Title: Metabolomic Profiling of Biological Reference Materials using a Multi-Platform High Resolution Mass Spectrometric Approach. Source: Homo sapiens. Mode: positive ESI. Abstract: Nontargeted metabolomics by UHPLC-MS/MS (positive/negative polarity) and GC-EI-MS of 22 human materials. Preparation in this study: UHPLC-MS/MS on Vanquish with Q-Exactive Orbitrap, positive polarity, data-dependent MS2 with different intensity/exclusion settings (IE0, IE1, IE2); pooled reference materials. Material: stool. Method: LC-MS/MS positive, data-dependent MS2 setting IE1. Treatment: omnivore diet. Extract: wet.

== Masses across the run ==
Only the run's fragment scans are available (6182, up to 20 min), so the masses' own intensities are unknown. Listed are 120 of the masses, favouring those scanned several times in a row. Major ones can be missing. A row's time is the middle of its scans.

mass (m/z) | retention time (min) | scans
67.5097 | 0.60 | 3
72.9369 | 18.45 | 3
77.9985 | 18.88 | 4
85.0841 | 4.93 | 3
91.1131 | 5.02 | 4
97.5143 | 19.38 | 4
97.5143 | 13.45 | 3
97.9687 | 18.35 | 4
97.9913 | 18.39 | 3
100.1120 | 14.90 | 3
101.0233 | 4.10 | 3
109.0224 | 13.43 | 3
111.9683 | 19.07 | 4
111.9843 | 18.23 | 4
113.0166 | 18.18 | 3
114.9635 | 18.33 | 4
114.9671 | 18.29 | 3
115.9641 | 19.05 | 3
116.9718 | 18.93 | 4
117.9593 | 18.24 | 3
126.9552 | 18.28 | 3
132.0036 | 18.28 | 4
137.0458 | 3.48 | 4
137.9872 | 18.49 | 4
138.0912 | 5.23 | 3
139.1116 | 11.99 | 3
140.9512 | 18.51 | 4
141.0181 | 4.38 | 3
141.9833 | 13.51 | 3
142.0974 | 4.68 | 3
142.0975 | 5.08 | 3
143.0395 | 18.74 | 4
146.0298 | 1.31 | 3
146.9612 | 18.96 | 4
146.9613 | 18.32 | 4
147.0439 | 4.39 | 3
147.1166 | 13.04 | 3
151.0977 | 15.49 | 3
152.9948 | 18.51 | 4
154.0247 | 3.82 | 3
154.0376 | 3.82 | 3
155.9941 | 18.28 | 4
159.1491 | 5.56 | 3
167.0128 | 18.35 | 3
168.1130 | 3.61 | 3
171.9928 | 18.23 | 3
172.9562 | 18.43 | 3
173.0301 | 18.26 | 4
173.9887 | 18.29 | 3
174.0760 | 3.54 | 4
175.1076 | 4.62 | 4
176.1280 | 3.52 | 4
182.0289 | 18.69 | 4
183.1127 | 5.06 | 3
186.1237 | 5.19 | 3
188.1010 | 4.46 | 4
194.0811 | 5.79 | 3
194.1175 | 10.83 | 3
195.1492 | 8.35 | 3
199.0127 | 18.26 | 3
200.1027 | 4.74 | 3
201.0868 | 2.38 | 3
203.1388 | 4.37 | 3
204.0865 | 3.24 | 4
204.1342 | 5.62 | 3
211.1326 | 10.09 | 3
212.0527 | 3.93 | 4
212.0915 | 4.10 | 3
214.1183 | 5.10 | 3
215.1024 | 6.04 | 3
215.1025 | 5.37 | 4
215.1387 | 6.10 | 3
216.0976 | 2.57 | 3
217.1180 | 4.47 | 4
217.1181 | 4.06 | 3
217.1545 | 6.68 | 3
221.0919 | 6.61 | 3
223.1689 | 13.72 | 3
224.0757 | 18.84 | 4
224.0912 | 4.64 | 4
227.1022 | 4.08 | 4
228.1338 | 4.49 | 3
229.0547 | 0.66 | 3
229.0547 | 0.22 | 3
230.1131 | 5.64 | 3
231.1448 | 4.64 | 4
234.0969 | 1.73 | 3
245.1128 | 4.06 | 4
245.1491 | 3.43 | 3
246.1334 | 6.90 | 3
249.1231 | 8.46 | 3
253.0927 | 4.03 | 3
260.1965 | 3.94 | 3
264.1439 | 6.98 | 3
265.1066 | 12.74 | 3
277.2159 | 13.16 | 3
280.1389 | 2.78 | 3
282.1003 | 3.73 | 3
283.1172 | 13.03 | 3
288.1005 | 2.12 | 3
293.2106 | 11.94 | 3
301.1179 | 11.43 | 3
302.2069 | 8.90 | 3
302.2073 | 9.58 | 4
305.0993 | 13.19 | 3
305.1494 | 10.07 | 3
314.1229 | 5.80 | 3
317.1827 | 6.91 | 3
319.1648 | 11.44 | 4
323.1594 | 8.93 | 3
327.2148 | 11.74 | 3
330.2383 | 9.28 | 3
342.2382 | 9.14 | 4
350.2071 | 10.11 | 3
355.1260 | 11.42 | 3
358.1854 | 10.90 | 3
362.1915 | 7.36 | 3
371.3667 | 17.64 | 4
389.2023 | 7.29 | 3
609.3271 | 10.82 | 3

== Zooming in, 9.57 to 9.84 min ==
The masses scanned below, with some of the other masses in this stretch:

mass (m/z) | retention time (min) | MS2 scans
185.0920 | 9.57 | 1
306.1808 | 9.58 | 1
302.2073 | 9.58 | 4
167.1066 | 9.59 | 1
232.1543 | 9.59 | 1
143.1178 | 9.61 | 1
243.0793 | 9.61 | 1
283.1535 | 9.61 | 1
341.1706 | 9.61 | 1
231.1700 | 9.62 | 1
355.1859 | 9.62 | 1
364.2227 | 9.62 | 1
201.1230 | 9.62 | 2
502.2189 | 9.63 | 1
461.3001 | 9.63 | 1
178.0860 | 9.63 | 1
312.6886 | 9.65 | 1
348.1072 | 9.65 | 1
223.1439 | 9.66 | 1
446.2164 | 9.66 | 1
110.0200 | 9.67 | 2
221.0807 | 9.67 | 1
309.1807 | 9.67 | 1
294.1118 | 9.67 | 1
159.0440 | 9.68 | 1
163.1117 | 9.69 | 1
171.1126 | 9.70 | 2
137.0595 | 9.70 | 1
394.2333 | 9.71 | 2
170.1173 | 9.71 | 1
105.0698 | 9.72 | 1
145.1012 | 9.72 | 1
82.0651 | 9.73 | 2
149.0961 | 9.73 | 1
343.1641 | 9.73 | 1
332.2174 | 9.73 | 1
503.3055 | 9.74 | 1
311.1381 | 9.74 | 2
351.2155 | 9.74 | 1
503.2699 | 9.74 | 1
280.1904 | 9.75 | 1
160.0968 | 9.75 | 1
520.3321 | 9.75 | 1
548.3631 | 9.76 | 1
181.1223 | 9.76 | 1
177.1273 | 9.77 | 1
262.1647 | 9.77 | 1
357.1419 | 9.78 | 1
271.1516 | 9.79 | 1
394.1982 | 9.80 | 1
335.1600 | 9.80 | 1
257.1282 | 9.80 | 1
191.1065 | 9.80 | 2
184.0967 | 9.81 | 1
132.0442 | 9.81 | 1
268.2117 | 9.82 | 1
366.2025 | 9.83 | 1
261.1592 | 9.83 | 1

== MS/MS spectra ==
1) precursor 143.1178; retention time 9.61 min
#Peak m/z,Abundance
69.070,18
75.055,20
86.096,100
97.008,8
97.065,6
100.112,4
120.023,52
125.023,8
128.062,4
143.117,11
Fragment formulas: 86.096 C5H12N+, 75.055 C2H7N2O+. Best ion formula, uncertain: C7H15N2O+. Possibly formed in the source. (p = 0.78)

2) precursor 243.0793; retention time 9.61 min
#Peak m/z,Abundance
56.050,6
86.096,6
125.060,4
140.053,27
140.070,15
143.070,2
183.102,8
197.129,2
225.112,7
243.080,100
Peaks explained: 183.102 C10H15O3+, 140.070 C7H10NO2+, 140.053 C7H10NS+, 56.050 C3H6N+. Best ion formula, uncertain: C10H15N2O3S+. (p = 0.69)

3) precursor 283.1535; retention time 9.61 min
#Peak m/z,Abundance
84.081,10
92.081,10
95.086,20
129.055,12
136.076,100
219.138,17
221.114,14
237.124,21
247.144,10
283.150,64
Mass differences fit CH2O2 + H2O to 219.138. By mass alone: 136.076 C8H10NO+, 129.055 C6H9O3+, 95.086 C7H11+, 84.081 C5H10N+. Commonly read as 136.076 (tyrosine immonium), though other structures fit.

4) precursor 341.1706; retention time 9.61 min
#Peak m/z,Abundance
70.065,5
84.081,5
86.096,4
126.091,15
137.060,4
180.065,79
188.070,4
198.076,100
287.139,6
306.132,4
Composition C16H25N2O6+; not identified further. (p = 0.99)

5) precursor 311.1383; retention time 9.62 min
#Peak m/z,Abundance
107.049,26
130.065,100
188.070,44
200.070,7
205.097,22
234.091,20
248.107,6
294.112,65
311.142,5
Tentatively O=C(O)C(Cc1c[nH]c2ccccc12)NCc1ccc(O)cc1 or a related isomer (C18H18N2O3, [M+H]+). (p = 0.52).
Structure candidates for C18H18N2O3 [M+H]+, most likely first:
  0.31 O=C(O)C(Cc1c[nH]c2ccccc12)NCc1ccc(O)cc1
  0.69 something else

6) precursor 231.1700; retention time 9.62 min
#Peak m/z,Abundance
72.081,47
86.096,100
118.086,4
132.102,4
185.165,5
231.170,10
Fragments: 185.165 C10H21N2O+, 118.086 C5H12NO2+, 86.096 C5H12N+, 72.081 C4H10N+. Tentatively H-Ile-Val-OH, CCC(C)C(N)C(=O)NC(C(=O)O)C(C)C or a related isomer (C11H22N2O3, [M+H]+). (p = 0.57). Likely class: Carboxylic acids and derivatives.
Structure candidates for C11H22N2O3 [M+H]+, most likely first:
  0.26 H-Ile-Val-OH, CCC(C)C(N)C(=O)NC(C(=O)O)C(C)C
  0.06 Leucylvaline, CC(C)CC(N)C(=O)NC(C(=O)O)C(C)C
  0.68 something else

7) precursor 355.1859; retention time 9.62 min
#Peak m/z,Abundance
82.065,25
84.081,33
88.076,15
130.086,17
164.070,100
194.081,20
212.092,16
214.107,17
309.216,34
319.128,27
Best ion formula, uncertain: C17H27N2O6+. Another ion of the same compound would help confirm this. (p = 0.70)

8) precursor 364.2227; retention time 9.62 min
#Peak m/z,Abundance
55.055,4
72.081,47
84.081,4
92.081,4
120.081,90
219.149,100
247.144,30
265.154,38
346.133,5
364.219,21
Assigned ions: 219.149 C13H19N2O+, 120.081 C8H10N+. Tentatively Val-Phe-Val, CC(C)C(N)C(=O)NC(Cc1ccccc1)C(=O)NC(C(=O)O)C(C)C or a related isomer (C19H29N3O4, [M+H]+). (p = 0.52) Likely class: Polypeptides.

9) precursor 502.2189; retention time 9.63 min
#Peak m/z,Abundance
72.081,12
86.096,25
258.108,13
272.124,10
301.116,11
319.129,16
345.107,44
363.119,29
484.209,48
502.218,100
Ranked ion formulas (unconfirmed): C25H32N3O8+, score 0.25. Mass differences fit H2O to 484.209. By mass alone: 86.096 C5H12N+, 72.081 C4H10N+. Commonly read as 86.096 (leucine or isoleucine immonium), though other structures fit.

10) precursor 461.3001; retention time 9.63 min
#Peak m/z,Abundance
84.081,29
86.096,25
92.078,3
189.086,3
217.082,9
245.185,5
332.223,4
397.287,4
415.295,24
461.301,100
Best ion formula, uncertain: C26H41N2O5+. (p = 0.79)

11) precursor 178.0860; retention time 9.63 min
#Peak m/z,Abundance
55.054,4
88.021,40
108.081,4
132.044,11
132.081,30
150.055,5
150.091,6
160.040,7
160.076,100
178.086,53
Assigned ions: 160.076 C10H10NO+, 132.081 C9H10N+, 132.044 C8H6NO+. C10H12NO2+; most likely C10H11NO2 as [M+H]+. No structure assigned. (p = 0.86).
Structure candidates for C10H11NO2 [M+H]+, most likely first:
  0.09 3-(2-hydroxyethyl)-1,3-dihydroindol-2-one, O=C1Nc2ccccc2C1CCO
  0.08 3-hydroxy-1,3,4,5-tetrahydro-1-benzazepin-2-one, O=C1Nc2ccccc2CCC1O
  0.04 3a-Hydroxyfuroindoline, OC12CCOC1Nc1ccccc12
  0.03 CC1c2ccccc2NC(=O)C1O (in silico)
  0.76 something else

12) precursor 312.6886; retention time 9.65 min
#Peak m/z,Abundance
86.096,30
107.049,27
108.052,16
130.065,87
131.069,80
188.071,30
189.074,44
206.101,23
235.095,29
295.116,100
By mass alone: 107.049 C7H7O+, 86.096 C5H12N+. Commonly read as 86.096 (leucine or isoleucine immonium), though other structures fit.

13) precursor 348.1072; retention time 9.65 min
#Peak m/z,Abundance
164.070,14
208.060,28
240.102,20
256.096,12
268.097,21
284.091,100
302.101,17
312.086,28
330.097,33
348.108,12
Assigned product ions: 330.097 C17H16NO6+, 284.091 C16H14NO4+. C17H18NO7+; most likely C17H17NO7 as [M+H]+. No structure assigned. (p = 0.96)

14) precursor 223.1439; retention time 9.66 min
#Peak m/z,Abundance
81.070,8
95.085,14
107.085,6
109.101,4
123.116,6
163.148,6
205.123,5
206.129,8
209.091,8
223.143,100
Peaks explained: 123.116 C9H15+, 95.085 C7H11+, 81.070 C6H9+. Best ion formula, uncertain: C12H19N2O2+. (p = 0.63)

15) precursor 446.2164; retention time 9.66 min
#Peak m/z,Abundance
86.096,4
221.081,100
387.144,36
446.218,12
Fragment formulas: 387.144 C21H23O7+, 221.081 C12H13O4+. Best ion formula, uncertain: C24H32NO7+. (p = 0.60)

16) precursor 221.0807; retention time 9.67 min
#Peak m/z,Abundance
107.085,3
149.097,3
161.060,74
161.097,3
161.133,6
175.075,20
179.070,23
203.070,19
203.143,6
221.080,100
Peaks explained: 179.070 C10H11O3+, 161.060 C10H9O2+. Composition C12H13O4+; not identified further. (p = 1.00)

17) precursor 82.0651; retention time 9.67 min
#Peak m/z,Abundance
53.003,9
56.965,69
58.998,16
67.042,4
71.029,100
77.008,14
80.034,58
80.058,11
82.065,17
Composition C5H8N+; not identified further. Another ion of the same compound would help confirm this. Much of the strong signal is not assigned to this ion.

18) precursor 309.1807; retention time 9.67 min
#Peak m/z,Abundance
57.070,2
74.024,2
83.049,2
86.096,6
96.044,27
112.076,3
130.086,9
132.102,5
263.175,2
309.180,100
Best ion formula, uncertain: C16H25N2O4+. (p = 0.71) Likely class: Carboxylic acids and derivatives.

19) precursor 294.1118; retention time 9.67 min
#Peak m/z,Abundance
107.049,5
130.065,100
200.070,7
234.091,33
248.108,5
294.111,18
Comes out with scan 5, and together they fit one molecule, C18H18N2O3, as [M+H]+ there and [M+H-NH3]+ here. The ion is then C18H16NO3+.

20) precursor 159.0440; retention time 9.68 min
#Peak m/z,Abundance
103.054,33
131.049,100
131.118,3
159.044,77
Fragment formulas: 131.049 C9H7O+, 103.054 C8H7+. Composition C10H7O2+; not identified further. (p = 1.00).
Structure candidates for C10H6O2 [M+H]+, most likely first:
  0.21 1,2-Naphthoquinone, O=C1C=Cc2ccccc2C1=O
  0.07 1,4-Naphthoquinone, O=C1C=CC(=O)c2ccccc21
  0.05 3-methylideneindene-1,2-dione, C=C1C(=O)C(=O)c2ccccc21
  0.67 something else

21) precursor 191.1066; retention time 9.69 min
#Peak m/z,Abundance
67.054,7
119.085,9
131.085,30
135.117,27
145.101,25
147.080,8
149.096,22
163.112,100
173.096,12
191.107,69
Fragment formulas: 163.112 C11H15O+, 131.085 C10H11+. Composition C12H15O2+; not identified further. (p = 1.00)

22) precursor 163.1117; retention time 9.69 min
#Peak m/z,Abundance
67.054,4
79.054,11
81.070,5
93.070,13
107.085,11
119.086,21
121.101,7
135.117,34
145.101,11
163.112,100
Peaks explained: 145.101 C11H13+, 135.117 C10H15+, 119.086 C9H11+, 107.085 C8H11+, 93.070 C7H9+, 79.054 C6H7+. Composition C11H15O+; not identified further. (p = 1.00)

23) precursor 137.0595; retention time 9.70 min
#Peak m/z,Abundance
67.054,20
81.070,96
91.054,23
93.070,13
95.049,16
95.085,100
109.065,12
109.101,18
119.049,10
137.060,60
Assigned ions: 91.054 C7H7+, 81.070 C6H9+, 67.054 C5H7+. Composition C8H9O2+; not identified further. (p = 1.00).
Structure candidates for C8H8O2 [M+H]+, most likely first:
  0.06 Phenylacetic acid, O=C(O)Cc1ccccc1
  0.04 3a,4,6,6a-tetrahydropentalene-1,5-dione, O=C1CC2C=CC(=O)C2C1
  0.04 1-methylidene-5,6-dihydro-4H-cyclopenta[c]furan-3-one, C=C1OC(=O)C2=C1CCC2
  0.03 4-oxatricyclo[4.2.1.03,7]non-1-en-5-one, O=C1OC2C=C3CC1C2C3
  0.83 something else

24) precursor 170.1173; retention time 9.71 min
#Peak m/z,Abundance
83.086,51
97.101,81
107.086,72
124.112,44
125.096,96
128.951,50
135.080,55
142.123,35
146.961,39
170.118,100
Assigned ions: 135.080 C9H11O+, 125.096 C8H13O+, 107.086 C8H11+, 97.101 C7H13+. Composition C9H16NO2+; not identified further. (p = 1.00).
Structure candidates for C9H17NO3 [M+H-H2O]+, most likely first:
  0.10 9-amino-9-oxononanoic acid, NC(=O)CCCCCCCC(=O)O
  0.90 something else

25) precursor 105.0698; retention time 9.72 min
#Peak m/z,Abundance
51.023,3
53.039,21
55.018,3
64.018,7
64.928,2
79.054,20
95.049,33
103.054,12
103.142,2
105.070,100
Fragment formulas: 79.054 C6H7+, 53.039 C4H5+. Composition C8H9+; not identified further.

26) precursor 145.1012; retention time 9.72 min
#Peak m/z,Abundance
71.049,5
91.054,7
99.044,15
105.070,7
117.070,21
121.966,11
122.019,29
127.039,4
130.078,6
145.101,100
Assigned product ions: 117.070 C9H9+, 105.070 C8H9+, 91.054 C7H7+. Composition C11H13+; not identified further.

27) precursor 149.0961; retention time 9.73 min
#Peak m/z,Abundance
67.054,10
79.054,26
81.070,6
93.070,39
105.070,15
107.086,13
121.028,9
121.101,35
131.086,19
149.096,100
Assigned product ions: 121.101 C9H13+, 93.070 C7H9+, 79.054 C6H7+. Composition C10H13O+; not identified further. (p = 1.00)

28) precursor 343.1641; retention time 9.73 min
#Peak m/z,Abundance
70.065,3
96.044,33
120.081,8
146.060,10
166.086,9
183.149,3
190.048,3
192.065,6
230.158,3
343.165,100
Assigned ions: 146.060 C9H8NO+, 96.044 C5H6NO+. C19H23N2O4+; most likely C19H22N2O4 as [M+H]+. No structure assigned. (p = 0.83) Likely class: Carboxylic acids and derivatives.

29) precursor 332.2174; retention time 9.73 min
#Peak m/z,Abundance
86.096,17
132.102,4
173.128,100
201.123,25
Assigned ions: 201.123 C9H17N2O3+, 173.128 C8H17N2O2+, 132.102 C6H14NO2+, 86.096 C5H12N+. C15H30N3O5+; most likely C15H29N3O5 as [M+H]+. No structure assigned. (p = 1.00). Likely class: Carboxylic acids and derivatives.
Structure candidates for C15H29N3O5 [M+H]+, most likely first:
  0.16 Ser-Ile-Ile, CCC(C)C(NC(=O)C(NC(=O)C(N)CO)C(C)CC)C(=O)O
  0.10 Ser-Ile-Leu, CCC(C)C(NC(=O)C(N)CO)C(=O)NC(CC(C)C)C(=O)O
  0.04 Ser-Leu-Leu, CC(C)CC(NC(=O)C(CC(C)C)NC(=O)C(N)CO)C(=O)O
  0.04 Ser-Leu-Ile, CCC(C)C(NC(=O)C(CC(C)C)NC(=O)C(N)CO)C(=O)O
  0.66 something else

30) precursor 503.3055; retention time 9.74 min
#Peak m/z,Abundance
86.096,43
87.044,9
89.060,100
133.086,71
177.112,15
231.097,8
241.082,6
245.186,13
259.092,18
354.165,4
By mass alone: 133.086 C6H13O3+, 89.060 C4H9O2+, 87.044 C4H7O2+, 86.096 C5H12N+. Commonly read as 133.086 (polyethylene glycol unit), 89.060 (polyethylene glycol unit), 86.096 (leucine or isoleucine immonium), though other structures fit.

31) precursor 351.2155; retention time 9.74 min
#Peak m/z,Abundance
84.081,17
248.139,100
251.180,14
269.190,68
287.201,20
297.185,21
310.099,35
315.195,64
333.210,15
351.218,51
Mass differences fit 2 H2O to 315.195, CH2O2 + H2O to 287.201. By mass alone: 84.081 C5H10N+. Commonly read as 84.081 (lysine or pipecolate immonium), though other structures fit.

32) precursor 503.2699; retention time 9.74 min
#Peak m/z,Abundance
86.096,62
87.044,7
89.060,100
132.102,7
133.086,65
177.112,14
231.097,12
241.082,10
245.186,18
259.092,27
Fragment formulas: 133.086 C6H13O3+, 89.060 C4H9O2+. C22H39N4O9+; most likely C22H38N4O9 as [M+H]+. No structure assigned. (p = 0.91) Likely class: Polypeptides.

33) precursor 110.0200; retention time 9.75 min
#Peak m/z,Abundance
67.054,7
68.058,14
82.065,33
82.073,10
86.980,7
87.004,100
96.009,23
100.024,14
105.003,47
Likely inorganic or metal-containing ion. A better scan would help confirm this. (p = 0.90)

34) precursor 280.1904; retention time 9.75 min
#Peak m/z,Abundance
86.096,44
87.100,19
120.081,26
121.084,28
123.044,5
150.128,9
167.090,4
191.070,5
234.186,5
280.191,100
Fragment formulas: 120.081 C8H10N+, 86.096 C5H12N+. Composition C16H26NO3+; not identified further. (p = 0.98) Likely class: Carboxylic acids and derivatives.

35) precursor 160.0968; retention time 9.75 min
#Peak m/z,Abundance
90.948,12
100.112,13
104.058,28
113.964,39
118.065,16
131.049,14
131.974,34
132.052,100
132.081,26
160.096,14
Best ion formula, uncertain: C7H14NO3+. A better scan would help confirm this.

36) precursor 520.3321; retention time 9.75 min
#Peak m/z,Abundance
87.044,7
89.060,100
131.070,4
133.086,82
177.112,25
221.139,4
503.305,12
Neutral losses: H3N (ammonia) to 503.305. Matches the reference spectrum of undecaethylene glycol. Formula C22H46O12, ion [M+NH4]+, structure OCCOCCOCCOCCOCCOCCOCCOCCOCCOCCOCCO. Belongs to Organic oxygen compounds > Organooxygen compounds.

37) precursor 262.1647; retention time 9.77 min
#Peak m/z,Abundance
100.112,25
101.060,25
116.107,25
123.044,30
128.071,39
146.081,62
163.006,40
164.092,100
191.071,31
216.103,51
Peaks explained: 164.092 C6H14NO4+, 146.081 C6H12NO3+, 128.071 C6H10NO2+, 123.044 C7H7O2+, 116.107 C6H14NO+, 101.060 C5H9O2+. Best ion formula, uncertain: C12H24NO5+. (p = 0.86).
Structure candidates for C12H23NO5 [M+H]+, most likely first:
  0.24 CCCCCC(=O)NC1CC(O)C(O)C(O)C1O
  0.76 something else

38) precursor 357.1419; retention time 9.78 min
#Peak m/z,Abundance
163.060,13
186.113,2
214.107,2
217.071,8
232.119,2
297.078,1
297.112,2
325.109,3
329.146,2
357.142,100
Composition C17H22N2NaO5+; not identified further. Another ion of the same compound would help confirm this. (p = 0.95)

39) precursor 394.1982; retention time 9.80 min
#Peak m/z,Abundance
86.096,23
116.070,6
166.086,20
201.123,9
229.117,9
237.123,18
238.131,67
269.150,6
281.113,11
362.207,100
Fragment formulas: 237.123 C12H17N2O3+, 166.086 C9H12NO2+, 86.096 C5H12N+. Best ion formula, uncertain: C19H28N3O6+. (p = 0.68).
Structure candidates for C19H27N3O6 [M+H]+, most likely first:
  0.06 Ile-Asp-Phe, CCC(C)C(N)C(=O)NC(CC(=O)O)C(=O)NC(Cc1ccccc1)C(=O)O
  0.04 Leu-Asp-Phe, CC(C)CC(N)C(=O)NC(CC(=O)O)C(=O)NC(Cc1ccccc1)C(=O)O
  0.90 something else

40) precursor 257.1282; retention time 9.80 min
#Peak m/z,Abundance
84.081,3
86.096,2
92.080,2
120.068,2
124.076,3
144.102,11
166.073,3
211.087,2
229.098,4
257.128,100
Assigned ions: 211.087 C13H11N2O+, 124.076 C7H10NO+, 86.096 C5H12N+, 84.081 C5H10N+. Composition C15H17N2O2+; not identified further.

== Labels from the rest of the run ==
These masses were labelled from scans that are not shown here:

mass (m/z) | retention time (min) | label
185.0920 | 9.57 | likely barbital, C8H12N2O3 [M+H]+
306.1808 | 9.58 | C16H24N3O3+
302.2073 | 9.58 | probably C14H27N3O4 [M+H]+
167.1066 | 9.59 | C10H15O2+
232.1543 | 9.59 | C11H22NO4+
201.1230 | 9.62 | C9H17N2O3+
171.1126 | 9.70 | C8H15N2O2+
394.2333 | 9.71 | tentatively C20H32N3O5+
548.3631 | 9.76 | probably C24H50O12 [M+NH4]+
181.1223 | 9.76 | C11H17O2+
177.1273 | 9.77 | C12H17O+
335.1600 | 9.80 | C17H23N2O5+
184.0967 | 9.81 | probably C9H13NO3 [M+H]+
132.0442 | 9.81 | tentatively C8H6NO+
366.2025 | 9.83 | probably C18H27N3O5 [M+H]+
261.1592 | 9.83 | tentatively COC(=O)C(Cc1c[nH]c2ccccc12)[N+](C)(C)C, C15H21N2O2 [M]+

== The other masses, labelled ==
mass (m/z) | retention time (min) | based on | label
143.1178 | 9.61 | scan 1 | tentatively C7H15N2O+
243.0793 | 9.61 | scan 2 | tentatively C10H15N2O3S+
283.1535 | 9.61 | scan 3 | unassigned
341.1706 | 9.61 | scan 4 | C16H25N2O6+
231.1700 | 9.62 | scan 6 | tentatively H-Ile-Val-OH or an isomer, C11H22N2O3 [M+H]+
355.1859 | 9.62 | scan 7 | tentatively C17H27N2O6+
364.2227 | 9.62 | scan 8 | tentatively Val-Phe-Val or an isomer, C19H29N3O4 [M+H]+
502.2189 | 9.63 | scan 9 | unassigned
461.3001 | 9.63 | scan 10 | tentatively C26H41N2O5+
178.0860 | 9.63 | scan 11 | probably C10H11NO2 [M+H]+
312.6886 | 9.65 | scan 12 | unassigned
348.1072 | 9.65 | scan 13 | probably C17H17NO7 [M+H]+
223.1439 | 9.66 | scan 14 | tentatively C12H19N2O2+
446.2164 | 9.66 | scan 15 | tentatively C24H32NO7+
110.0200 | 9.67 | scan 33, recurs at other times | probably an inorganic or metal-containing ion (perhaps background, or a peak's tail)
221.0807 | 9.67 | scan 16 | C12H13O4+
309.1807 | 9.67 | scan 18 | tentatively C16H25N2O4+
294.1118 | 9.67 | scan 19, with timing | probably [M+H-NH3]+ of the molecule that gives 311.1381 (tentatively O=C(O)C(Cc1c[nH]c2ccccc12)NCc1ccc(O)cc1 or an isomer)
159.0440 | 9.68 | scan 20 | C10H7O2+
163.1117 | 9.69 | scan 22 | C11H15O+
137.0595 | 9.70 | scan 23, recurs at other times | C8H9O2+ (perhaps background, or a peak's tail)
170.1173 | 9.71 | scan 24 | C9H16NO2+
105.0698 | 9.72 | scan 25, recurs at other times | probably C8H9+ (perhaps background, or a peak's tail)
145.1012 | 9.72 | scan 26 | probably C11H13+
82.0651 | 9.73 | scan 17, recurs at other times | probably C5H8N+ (the spectrum may be mixed) (perhaps background, or a peak's tail)
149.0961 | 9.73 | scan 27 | C10H13O+
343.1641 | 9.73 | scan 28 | probably C19H22N2O4 [M+H]+
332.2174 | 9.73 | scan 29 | probably C15H29N3O5 [M+H]+
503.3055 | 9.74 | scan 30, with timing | probably [M+H]+ of the molecule that gives 520.3321 (putatively undecaethylene glycol), usually a lab contaminant
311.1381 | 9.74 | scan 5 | tentatively O=C(O)C(Cc1c[nH]c2ccccc12)NCc1ccc(O)cc1 or an isomer, C18H18N2O3 [M+H]+
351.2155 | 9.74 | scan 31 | unassigned
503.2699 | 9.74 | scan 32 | probably C22H38N4O9 [M+H]+
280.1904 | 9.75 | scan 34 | C16H26NO3+
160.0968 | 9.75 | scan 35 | tentatively C7H14NO3+
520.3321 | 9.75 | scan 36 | putatively undecaethylene glycol, C22H46O12 [M+NH4]+, usually a lab contaminant
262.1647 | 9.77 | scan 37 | tentatively C12H24NO5+
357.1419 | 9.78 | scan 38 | probably C17H22N2NaO5+
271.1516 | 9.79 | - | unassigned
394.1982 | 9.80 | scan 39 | tentatively C19H28N3O6+
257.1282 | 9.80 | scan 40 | probably C15H17N2O2+
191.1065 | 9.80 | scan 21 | C12H15O2+
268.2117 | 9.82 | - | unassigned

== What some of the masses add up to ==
- At 9.74 min, 2 masses probably come from one molecule, tentatively O=C(O)C(Cc1c[nH]c2ccccc12)NCc1ccc(O)cc1 or an isomer (C18H18N2O3): 311.1381 [M+H]+ and 294.1118 [M+H-NH3]+.
- At 9.75 min, 2 masses probably come from one molecule, putatively undecaethylene glycol (C22H46O12), usually a lab contaminant: 520.3321 [M+NH4]+ and 503.3055 [M+H]+.